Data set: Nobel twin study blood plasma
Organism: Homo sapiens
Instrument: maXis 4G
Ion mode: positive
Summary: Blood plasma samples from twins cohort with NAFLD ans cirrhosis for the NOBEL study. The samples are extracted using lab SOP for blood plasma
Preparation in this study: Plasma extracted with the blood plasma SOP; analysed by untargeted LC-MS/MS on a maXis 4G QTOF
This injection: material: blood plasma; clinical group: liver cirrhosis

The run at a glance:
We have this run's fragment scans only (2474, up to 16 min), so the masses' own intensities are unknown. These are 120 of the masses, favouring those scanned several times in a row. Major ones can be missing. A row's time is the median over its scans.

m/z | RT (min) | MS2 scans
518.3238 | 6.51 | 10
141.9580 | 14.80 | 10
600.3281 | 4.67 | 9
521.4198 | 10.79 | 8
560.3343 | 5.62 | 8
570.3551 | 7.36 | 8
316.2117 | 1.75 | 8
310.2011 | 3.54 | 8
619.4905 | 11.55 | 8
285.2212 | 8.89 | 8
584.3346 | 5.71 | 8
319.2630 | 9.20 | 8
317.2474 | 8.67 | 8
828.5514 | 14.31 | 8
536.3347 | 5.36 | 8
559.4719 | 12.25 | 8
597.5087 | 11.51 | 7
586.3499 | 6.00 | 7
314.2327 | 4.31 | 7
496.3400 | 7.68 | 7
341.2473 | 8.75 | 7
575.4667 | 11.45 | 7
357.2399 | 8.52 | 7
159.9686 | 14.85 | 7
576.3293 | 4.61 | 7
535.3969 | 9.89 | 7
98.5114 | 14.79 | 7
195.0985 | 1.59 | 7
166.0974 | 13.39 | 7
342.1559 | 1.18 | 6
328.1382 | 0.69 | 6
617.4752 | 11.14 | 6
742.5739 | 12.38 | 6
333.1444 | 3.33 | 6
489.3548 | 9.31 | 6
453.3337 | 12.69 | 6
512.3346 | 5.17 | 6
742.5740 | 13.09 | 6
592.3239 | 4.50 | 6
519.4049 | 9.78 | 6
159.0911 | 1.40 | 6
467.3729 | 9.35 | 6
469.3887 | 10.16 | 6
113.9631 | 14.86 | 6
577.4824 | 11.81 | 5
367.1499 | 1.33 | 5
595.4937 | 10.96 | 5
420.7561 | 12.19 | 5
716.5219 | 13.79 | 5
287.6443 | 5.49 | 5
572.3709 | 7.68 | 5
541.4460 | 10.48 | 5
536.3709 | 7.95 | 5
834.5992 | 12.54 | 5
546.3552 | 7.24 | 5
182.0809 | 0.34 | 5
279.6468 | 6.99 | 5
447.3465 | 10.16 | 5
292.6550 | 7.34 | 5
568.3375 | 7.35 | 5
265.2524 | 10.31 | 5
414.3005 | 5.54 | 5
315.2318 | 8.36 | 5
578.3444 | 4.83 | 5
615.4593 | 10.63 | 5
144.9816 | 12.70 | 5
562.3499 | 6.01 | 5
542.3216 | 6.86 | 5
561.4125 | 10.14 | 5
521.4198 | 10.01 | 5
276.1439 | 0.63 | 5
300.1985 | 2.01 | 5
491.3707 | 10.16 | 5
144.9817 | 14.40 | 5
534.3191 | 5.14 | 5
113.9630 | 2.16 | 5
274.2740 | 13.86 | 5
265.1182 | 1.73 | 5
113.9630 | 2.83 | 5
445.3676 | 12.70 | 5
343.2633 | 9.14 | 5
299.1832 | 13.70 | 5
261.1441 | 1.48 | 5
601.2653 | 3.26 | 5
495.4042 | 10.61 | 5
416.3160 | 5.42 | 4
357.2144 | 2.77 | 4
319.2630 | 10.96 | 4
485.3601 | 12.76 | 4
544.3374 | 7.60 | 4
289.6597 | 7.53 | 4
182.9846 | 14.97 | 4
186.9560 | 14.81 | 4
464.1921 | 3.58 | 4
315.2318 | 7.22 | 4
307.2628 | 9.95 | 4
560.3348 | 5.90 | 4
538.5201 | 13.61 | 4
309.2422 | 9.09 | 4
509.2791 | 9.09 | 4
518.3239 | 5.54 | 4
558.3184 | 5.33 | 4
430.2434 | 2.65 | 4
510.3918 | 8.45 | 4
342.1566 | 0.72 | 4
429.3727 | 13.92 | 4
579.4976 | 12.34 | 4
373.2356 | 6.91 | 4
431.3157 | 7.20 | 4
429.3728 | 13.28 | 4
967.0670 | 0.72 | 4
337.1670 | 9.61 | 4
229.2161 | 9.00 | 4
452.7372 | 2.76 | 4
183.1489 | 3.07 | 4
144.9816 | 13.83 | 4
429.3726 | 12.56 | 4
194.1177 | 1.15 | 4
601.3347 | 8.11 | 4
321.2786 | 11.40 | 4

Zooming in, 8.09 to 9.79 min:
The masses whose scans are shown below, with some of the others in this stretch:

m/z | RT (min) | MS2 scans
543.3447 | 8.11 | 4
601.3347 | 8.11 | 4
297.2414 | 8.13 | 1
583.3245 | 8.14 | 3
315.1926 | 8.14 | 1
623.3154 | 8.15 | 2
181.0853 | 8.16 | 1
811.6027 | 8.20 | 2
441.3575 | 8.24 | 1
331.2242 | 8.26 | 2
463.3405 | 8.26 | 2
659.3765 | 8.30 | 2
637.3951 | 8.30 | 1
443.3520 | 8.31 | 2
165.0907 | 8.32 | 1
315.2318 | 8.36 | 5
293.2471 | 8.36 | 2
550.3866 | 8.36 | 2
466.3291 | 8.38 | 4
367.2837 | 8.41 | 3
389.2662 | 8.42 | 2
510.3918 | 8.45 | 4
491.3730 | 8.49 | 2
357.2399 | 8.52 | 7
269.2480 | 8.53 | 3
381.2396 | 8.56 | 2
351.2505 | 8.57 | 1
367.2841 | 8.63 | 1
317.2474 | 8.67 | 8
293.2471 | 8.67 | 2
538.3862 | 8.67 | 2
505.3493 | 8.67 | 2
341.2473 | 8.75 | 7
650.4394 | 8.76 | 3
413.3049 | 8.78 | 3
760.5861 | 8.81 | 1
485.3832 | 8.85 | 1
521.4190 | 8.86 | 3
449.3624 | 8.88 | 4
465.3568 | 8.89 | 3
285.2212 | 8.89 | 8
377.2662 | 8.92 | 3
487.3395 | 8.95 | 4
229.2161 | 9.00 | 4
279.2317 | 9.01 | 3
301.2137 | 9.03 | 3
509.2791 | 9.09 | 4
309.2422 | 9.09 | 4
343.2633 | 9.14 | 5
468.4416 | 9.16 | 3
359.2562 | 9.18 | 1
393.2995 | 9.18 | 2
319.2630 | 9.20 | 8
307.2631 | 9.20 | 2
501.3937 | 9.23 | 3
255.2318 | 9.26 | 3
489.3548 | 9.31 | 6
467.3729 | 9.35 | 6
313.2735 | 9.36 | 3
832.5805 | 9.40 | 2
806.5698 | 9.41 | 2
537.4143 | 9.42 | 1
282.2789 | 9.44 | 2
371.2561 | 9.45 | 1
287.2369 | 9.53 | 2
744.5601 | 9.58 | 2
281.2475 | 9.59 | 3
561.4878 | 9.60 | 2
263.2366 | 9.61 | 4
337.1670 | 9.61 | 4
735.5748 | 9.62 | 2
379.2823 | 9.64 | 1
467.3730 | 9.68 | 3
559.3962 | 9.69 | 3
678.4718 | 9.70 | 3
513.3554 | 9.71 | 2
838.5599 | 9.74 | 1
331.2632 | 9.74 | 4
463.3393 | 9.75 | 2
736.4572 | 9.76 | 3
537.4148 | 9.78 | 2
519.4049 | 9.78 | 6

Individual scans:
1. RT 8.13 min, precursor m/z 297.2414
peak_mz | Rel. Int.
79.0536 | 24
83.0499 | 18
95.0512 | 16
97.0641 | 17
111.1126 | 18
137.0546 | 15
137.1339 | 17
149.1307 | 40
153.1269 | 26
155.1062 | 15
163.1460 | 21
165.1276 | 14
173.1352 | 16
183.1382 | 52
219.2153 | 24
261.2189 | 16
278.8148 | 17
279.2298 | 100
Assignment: The ion is C18H33O3+.

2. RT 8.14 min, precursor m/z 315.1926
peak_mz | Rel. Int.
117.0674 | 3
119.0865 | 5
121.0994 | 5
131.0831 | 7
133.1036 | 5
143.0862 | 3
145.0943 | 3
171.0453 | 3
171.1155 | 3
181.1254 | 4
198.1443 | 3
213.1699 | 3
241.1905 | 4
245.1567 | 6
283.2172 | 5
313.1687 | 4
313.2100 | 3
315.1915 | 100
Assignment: Ion formula probably C18H28NaO3+. Another ion of the same compound would help confirm this.

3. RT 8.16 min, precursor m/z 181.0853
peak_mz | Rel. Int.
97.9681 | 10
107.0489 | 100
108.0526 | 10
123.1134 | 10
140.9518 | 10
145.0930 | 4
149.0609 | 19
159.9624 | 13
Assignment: Ion formula probably C10H13O3+. A better scan would help confirm this.
Peak assignments: 107.0489 C7H7O+ loss of C3H6O2

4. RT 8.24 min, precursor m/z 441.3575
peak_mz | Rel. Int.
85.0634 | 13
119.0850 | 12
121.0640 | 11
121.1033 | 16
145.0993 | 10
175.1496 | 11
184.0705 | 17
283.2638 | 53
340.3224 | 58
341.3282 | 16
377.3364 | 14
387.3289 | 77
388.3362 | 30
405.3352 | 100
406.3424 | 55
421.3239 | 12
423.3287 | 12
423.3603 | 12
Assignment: The ion is C26H49O5+.

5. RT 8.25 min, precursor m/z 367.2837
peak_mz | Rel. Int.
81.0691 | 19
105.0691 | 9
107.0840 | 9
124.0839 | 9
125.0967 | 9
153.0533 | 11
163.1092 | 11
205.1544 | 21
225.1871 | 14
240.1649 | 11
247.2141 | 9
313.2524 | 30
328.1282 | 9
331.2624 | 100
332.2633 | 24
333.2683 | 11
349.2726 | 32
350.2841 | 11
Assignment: The ion is C22H39O4+.
Peak assignments: 81.0691 C6H9+; 105.0691 C8H9+; 125.0967 C8H13O+; 153.0533 C8H9O3+; 313.2524 C22H33O+ loss of 3 H2O; 331.2624 C22H35O2+ loss of 2 H2O; 349.2726 C22H37O3+ loss of H2O

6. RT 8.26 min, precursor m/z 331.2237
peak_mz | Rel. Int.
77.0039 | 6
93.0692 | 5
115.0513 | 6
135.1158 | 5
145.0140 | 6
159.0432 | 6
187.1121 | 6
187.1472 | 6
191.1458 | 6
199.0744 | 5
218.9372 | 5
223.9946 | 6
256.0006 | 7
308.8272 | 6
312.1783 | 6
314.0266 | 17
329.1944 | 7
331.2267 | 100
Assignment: Small ions: 135.1158 C10H15+, 93.0692 C7H9+. Formula: undetermined. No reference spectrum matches.

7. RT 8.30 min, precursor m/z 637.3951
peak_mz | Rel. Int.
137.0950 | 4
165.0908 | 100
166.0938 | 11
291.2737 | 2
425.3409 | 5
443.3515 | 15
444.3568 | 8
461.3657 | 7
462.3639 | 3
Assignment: Ion C35H57O10+, likely [M+H]+ of C35H56O10; structure open. Class: Prenol lipids.
Ranked candidates for C35H56O10 [M+H]+: Cc1c(C)c2c(c(C)c1O)CCC(C)(CCCC(C)CCCC(C)CCCC(C)C(=O)OC1OC(C(=O)O)C(O)C(O)C1O)O2 (in silico): 0.10; none of these: 0.90
Peak assignments: 137.0950 C9H13O+; 165.0908 C10H13O2+; 425.3409 C29H45O2+; 443.3515 C29H47O3+

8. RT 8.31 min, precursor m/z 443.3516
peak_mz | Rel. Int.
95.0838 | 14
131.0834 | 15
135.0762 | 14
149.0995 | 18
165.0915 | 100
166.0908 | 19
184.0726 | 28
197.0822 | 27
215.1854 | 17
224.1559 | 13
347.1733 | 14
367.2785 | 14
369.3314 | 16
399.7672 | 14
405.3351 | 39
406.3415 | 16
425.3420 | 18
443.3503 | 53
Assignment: The ion is C29H47O3+. Much of the strong signal is not assigned to this ion.

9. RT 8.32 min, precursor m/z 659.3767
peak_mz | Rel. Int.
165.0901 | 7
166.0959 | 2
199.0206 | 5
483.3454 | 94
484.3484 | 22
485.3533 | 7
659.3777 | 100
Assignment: Elutes with scan 7, and together they fit one molecule, C35H56O10, as [M+H]+ there and [M+Na]+ here. The ion is then C35H56NaO10+.
Peak assignments: 165.0901 C10H13O2+; 199.0206 C6H8NaO6+; 483.3454 C31H47O4+; 659.3777 C35H56NaO10+ precursor

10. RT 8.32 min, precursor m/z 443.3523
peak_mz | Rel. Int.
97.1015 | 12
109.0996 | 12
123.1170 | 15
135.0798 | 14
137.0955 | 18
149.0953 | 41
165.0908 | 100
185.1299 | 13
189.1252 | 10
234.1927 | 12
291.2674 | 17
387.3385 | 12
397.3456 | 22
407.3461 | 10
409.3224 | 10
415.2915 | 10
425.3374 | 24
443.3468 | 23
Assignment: The ion is C29H47O3+. Class: Prenol lipids.
Ranked candidates for C29H46O3 [M+H]+: CC(C)=CCCC(C)=CCCC(C)=CCCC(C)(O)CCc1c(C)c(O)c(C)c(C)c1O: 0.14; CCC(C)=CCCC(C)=CCCC(C)=CCC(C)(O)CCc1c(C)c(O)c(C)c(C)c1O: 0.07; CC(C)=CCCC(C)=CCCC(C)=CCCC(C)(O)CCc1c(C)c(C)c(O)c(O)c1C: 0.06; none of these: 0.73
Peak assignments: 97.1015 C7H13+; 123.1170 C9H15+; 135.0798 C9H11O+; 137.0955 C9H13O+; 149.0953 C10H13O+; 165.0908 C10H13O2+; 291.2674 C20H35O+; 397.3456 C28H45O+ loss of CH2O2; 443.3468 C29H47O3+ precursor

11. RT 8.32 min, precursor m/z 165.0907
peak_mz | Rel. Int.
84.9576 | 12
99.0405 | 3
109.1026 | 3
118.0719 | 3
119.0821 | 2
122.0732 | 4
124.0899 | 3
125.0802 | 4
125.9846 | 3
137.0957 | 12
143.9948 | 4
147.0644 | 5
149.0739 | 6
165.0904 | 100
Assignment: Ion C10H13O2+, likely [M+H]+ of C10H12O2; structure open.

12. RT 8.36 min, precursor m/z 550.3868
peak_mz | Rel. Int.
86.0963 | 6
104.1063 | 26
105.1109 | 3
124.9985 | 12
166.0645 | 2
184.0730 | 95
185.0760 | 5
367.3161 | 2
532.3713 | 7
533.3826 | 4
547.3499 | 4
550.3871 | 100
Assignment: LPC 20:1, C28H56NO7P, [M+H]+; lysophosphatidylcholine by its class-specific fragments. Double-bond position and branching are not determined.
Peak assignments: 86.0963 C5H12N+; 104.1063 C5H14NO+; 124.9985 C2H6O4P+; 184.0730 C5H15NO4P+; 550.3871 C28H57NO7P+ precursor

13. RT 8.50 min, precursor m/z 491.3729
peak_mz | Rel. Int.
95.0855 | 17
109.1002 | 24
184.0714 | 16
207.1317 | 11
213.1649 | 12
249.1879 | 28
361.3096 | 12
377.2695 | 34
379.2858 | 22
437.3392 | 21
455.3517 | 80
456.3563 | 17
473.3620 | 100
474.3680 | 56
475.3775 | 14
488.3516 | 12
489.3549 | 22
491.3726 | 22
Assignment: The ion is C30H51O5+.
Peak assignments: 95.0855 C7H11+; 109.1002 C8H13+; 361.3096 C24H41O2+; 437.3392 C30H45O2+ loss of 3 H2O; 455.3517 C30H47O3+ loss of 2 H2O; 473.3620 C30H49O4+ loss of H2O; 474.3680 C30H50O4+•; 491.3726 C30H51O5+ precursor

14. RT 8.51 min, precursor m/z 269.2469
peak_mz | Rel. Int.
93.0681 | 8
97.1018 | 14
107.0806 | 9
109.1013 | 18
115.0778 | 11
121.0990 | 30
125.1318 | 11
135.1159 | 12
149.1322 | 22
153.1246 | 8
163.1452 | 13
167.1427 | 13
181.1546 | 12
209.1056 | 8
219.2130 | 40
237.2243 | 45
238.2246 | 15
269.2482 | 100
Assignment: The ion is C17H33O2+. Much of the strong signal is not assigned to this ion.

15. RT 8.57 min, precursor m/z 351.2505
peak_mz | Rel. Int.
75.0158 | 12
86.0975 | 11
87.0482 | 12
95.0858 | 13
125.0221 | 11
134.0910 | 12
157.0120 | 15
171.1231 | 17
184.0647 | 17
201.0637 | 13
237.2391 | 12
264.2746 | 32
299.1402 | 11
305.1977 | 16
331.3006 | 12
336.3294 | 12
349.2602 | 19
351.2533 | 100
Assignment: Small ions: 171.1231 C7H15N4O+, 95.0858 C7H11+. Formula: undetermined. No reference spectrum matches.

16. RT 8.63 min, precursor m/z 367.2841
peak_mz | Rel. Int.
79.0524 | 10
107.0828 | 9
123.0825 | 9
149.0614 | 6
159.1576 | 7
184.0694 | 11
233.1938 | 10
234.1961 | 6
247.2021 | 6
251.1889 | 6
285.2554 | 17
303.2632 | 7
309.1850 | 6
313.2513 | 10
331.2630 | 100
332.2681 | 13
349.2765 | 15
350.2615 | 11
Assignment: The ion is C22H39O4+.
Peak assignments: 313.2513 C22H33O+ loss of 3 H2O; 331.2630 C22H35O2+ loss of 2 H2O

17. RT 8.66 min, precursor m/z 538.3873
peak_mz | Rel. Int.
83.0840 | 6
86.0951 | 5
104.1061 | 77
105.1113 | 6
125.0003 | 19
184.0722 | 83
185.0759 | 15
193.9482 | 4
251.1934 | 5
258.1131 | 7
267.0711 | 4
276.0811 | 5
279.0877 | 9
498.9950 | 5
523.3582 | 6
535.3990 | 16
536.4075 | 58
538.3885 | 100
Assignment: LPC 19:0, C27H56NO7P, [M+H]+; lysophosphatidylcholine by its class-specific fragments. The spectrum gives chain length, not branching or attachment site.
Peak assignments: 104.1061 C5H14NO+; 125.0003 C2H6O4P+; 184.0722 C5H15NO4P+; 538.3885 C27H57NO7P+ precursor

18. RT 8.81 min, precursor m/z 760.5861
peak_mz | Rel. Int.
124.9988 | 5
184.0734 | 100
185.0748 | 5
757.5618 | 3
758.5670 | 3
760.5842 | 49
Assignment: phosphatidylcholine; PC 34:1; C42H82NO8P; [M+H]+. Sum composition; the individual chains are not resolved.
Peak assignments: 124.9988 C2H6O4P+; 184.0734 C5H15NO4P+; 760.5842 C42H83NO8P+ precursor

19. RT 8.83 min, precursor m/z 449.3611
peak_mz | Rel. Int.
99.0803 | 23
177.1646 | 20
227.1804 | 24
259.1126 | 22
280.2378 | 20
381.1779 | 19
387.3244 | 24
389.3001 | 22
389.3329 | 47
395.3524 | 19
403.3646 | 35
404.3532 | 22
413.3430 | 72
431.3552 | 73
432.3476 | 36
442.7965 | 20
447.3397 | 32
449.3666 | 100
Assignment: Small ions: 99.0803 C6H11O+. Formula: undetermined. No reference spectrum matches.

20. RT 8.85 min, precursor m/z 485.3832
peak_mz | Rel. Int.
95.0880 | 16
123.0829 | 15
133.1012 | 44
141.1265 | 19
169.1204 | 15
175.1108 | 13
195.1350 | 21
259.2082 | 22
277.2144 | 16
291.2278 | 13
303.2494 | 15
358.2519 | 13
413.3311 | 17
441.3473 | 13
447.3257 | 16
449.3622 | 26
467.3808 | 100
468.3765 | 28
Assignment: Ion formula probably C28H53O6+. A better scan would help confirm this.

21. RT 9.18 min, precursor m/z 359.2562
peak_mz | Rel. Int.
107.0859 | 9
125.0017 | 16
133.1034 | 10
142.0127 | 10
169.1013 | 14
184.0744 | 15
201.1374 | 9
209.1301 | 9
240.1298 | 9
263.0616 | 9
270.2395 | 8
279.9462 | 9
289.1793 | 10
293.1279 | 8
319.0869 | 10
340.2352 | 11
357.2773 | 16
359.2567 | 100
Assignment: Small ions: 142.0127 C5H4NO4+. Formula: undetermined. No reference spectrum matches.

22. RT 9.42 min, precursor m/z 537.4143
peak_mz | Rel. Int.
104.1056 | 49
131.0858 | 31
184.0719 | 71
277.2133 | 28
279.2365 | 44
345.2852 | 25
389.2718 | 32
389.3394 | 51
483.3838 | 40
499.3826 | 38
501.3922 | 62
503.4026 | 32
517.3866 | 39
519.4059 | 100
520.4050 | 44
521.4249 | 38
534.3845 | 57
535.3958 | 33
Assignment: Precursor loses 2 H2O to 501.3922. Small ions: 131.0858 C10H11+. Formula: undetermined. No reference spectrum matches.

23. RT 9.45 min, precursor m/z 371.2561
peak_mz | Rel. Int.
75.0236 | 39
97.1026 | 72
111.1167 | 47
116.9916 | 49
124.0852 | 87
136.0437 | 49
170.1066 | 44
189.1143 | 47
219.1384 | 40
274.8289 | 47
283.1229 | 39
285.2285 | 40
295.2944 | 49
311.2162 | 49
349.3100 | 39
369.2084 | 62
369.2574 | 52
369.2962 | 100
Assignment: Small ions: 111.1167 C8H15+. Formula: undetermined. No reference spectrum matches.

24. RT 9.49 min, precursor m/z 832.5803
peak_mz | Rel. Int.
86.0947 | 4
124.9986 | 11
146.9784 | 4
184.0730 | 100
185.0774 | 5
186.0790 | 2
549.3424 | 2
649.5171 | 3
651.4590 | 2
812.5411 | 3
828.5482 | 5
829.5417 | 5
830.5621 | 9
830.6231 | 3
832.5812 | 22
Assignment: Probably PC 40:7, C48H82NO8P, as [M+H]+. A better scan would help confirm this.
Peak assignments: 124.9986 C2H6O4P+; 184.0730 C5H15NO4P+; 832.5812 C48H83NO8P+ precursor

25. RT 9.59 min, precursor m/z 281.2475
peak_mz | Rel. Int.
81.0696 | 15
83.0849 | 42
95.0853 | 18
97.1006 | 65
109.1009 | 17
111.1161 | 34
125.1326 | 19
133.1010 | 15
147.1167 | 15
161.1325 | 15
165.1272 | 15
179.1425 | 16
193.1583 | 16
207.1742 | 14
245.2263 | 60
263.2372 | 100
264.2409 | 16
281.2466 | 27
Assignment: The ion is C18H33O2+. Class: Fatty Acyls.
Peak assignments: 81.0696 C6H9+; 83.0849 C6H11+; 95.0853 C7H11+; 97.1006 C7H13+; 109.1009 C8H13+; 111.1161 C8H15+; 125.1326 C9H17+; 133.1010 C10H13+; 147.1167 C11H15+; 165.1272 C11H17O+; 179.1425 C12H19O+; 193.1583 C13H21O+ loss of C5H12O; 207.1742 C14H23O+ loss of C4H10O; 245.2263 C18H29+ loss of 2 H2O; 263.2372 C18H31O+ loss of H2O; 281.2466 C18H33O2+ precursor

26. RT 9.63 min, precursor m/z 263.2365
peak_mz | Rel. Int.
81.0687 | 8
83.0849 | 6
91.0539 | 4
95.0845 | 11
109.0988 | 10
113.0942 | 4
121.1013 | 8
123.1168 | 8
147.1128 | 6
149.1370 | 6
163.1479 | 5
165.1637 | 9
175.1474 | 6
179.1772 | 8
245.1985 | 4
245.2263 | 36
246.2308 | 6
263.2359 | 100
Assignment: The ion is C18H31O+. Class: Fatty Acyls.
Peak assignments: 81.0687 C6H9+; 83.0849 C6H11+; 91.0539 C7H7+; 95.0845 C7H11+; 121.1013 C9H13+; 123.1168 C9H15+; 163.1479 C12H19+; 165.1637 C12H21+ loss of C6H10O; 175.1474 C13H19+ loss of C5H12O; 245.2263 C18H29+ loss of H2O; 263.2359 C18H31O+ precursor

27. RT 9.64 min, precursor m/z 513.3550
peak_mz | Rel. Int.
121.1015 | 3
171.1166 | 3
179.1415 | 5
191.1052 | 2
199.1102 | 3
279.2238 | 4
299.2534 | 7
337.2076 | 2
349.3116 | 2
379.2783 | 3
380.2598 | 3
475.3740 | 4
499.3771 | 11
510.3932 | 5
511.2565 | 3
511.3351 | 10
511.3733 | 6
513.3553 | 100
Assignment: Ion formula probably C30H50NaO5+. A better scan would help confirm this.

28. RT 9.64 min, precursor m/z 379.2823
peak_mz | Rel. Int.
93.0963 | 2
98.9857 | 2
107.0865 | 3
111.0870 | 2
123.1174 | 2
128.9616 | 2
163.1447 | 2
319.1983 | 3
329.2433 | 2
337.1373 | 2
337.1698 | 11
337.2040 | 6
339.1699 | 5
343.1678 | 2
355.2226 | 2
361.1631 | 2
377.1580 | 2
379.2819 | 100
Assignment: The ion is C21H40NaO4+. Another ion of the same compound would help confirm this.

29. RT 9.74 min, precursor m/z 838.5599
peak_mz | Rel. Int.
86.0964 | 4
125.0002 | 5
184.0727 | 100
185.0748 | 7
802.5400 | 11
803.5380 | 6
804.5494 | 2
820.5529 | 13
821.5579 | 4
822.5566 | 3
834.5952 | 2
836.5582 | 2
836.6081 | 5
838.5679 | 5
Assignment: Ion C46H81NO10P+, likely [M+H]+ of C46H80NO10P; structure open. Class: Glycerophospholipids. A better scan would help confirm this.
Peak assignments: 125.0002 C2H6O4P+; 184.0727 C5H15NO4P+

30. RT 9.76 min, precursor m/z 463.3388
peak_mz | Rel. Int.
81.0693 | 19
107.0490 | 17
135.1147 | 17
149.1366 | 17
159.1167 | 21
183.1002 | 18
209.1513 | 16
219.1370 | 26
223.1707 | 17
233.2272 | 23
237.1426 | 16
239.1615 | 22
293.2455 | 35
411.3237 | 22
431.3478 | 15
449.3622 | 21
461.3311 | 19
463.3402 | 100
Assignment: Small ions: 159.1167 C12H15+, 107.0490 C7H7O+, 81.0693 C6H9+. Formula: undetermined. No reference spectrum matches.

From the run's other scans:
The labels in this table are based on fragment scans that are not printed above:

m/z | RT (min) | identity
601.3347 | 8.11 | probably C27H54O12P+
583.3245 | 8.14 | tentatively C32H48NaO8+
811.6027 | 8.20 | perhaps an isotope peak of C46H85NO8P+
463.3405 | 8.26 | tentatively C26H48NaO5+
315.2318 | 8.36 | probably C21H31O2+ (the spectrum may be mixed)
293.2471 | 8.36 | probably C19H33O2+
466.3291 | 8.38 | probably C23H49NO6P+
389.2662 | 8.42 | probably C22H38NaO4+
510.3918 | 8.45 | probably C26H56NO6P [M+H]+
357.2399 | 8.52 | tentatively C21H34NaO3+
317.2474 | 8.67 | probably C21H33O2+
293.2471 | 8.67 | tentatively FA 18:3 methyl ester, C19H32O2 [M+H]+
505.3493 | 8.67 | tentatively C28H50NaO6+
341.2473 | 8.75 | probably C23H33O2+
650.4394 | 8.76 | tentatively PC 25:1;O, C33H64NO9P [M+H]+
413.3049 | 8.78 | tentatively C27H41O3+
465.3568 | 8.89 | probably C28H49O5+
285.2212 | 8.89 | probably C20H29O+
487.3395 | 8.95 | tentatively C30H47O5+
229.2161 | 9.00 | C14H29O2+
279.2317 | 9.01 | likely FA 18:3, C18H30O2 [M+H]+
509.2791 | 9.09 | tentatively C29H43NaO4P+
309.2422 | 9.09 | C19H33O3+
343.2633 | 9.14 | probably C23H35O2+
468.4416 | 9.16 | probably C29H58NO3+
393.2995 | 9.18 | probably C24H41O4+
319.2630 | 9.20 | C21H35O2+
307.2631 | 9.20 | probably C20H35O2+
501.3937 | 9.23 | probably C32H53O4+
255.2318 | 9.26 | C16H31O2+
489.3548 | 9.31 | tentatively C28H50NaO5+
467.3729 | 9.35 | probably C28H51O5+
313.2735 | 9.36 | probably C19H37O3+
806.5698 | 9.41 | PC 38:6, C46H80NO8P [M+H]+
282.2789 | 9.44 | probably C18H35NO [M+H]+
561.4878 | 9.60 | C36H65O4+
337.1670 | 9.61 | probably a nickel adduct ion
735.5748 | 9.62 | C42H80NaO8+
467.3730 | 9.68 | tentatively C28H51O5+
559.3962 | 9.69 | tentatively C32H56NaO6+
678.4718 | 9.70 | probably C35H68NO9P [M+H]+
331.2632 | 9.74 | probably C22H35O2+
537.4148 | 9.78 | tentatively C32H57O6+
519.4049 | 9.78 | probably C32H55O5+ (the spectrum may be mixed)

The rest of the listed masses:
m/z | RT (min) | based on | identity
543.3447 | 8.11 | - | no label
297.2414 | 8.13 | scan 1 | probably C18H33O3+
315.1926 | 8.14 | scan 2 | tentatively C18H28NaO3+
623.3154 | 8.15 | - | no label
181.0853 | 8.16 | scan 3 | tentatively C10H13O3+
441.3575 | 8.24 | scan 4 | probably C26H49O5+
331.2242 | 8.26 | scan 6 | no label
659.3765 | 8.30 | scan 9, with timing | probably [M+Na]+ of the molecule that gives 637.3951 (C35H56O10)
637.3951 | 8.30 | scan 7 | probably C35H56O10 [M+H]+
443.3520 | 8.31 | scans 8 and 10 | probably C29H47O3+ (the spectrum may be mixed)
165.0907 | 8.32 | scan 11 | probably C10H12O2 [M+H]+
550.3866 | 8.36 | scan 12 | LPC 20:1, C28H56NO7P [M+H]+
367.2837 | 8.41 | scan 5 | C22H39O4+
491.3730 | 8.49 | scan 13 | C30H51O5+
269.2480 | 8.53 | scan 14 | probably C17H33O2+ (the spectrum may be mixed)
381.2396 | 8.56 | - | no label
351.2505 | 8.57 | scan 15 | no label
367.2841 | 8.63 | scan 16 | C22H39O4+
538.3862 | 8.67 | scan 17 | LPC 19:0, C27H56NO7P [M+H]+
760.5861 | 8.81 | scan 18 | PC 34:1, C42H82NO8P [M+H]+
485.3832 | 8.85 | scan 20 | tentatively C28H53O6+
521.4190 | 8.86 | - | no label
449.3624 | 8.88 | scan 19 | no label
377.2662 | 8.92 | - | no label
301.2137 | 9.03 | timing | probably [M+Na]+ of the molecule that gives 279.2317 (likely FA 18:3)
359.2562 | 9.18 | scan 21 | no label
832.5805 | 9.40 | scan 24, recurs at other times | likely PC 40:7, C48H82NO8P [M+H]+ (perhaps background, or a peak's tail)
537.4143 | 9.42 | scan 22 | no label
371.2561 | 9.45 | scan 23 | no label
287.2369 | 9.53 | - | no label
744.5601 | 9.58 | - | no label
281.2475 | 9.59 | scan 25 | C18H33O2+
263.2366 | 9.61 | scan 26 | C18H31O+
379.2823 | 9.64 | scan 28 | probably C21H40NaO4+
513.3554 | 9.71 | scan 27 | tentatively C30H50NaO5+
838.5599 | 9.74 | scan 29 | probably C46H80NO10P [M+H]+
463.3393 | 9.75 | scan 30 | no label
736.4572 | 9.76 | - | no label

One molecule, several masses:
- At 8.30 min, 2 masses probably come from one molecule, C35H56O10: 637.3951 [M+H]+ and 659.3765 [M+Na]+.
- At 9.01 min, 2 masses probably come from one molecule, likely FA 18:3 (C18H30O2): 279.2317 [M+H]+ and 301.2137 [M+Na]+.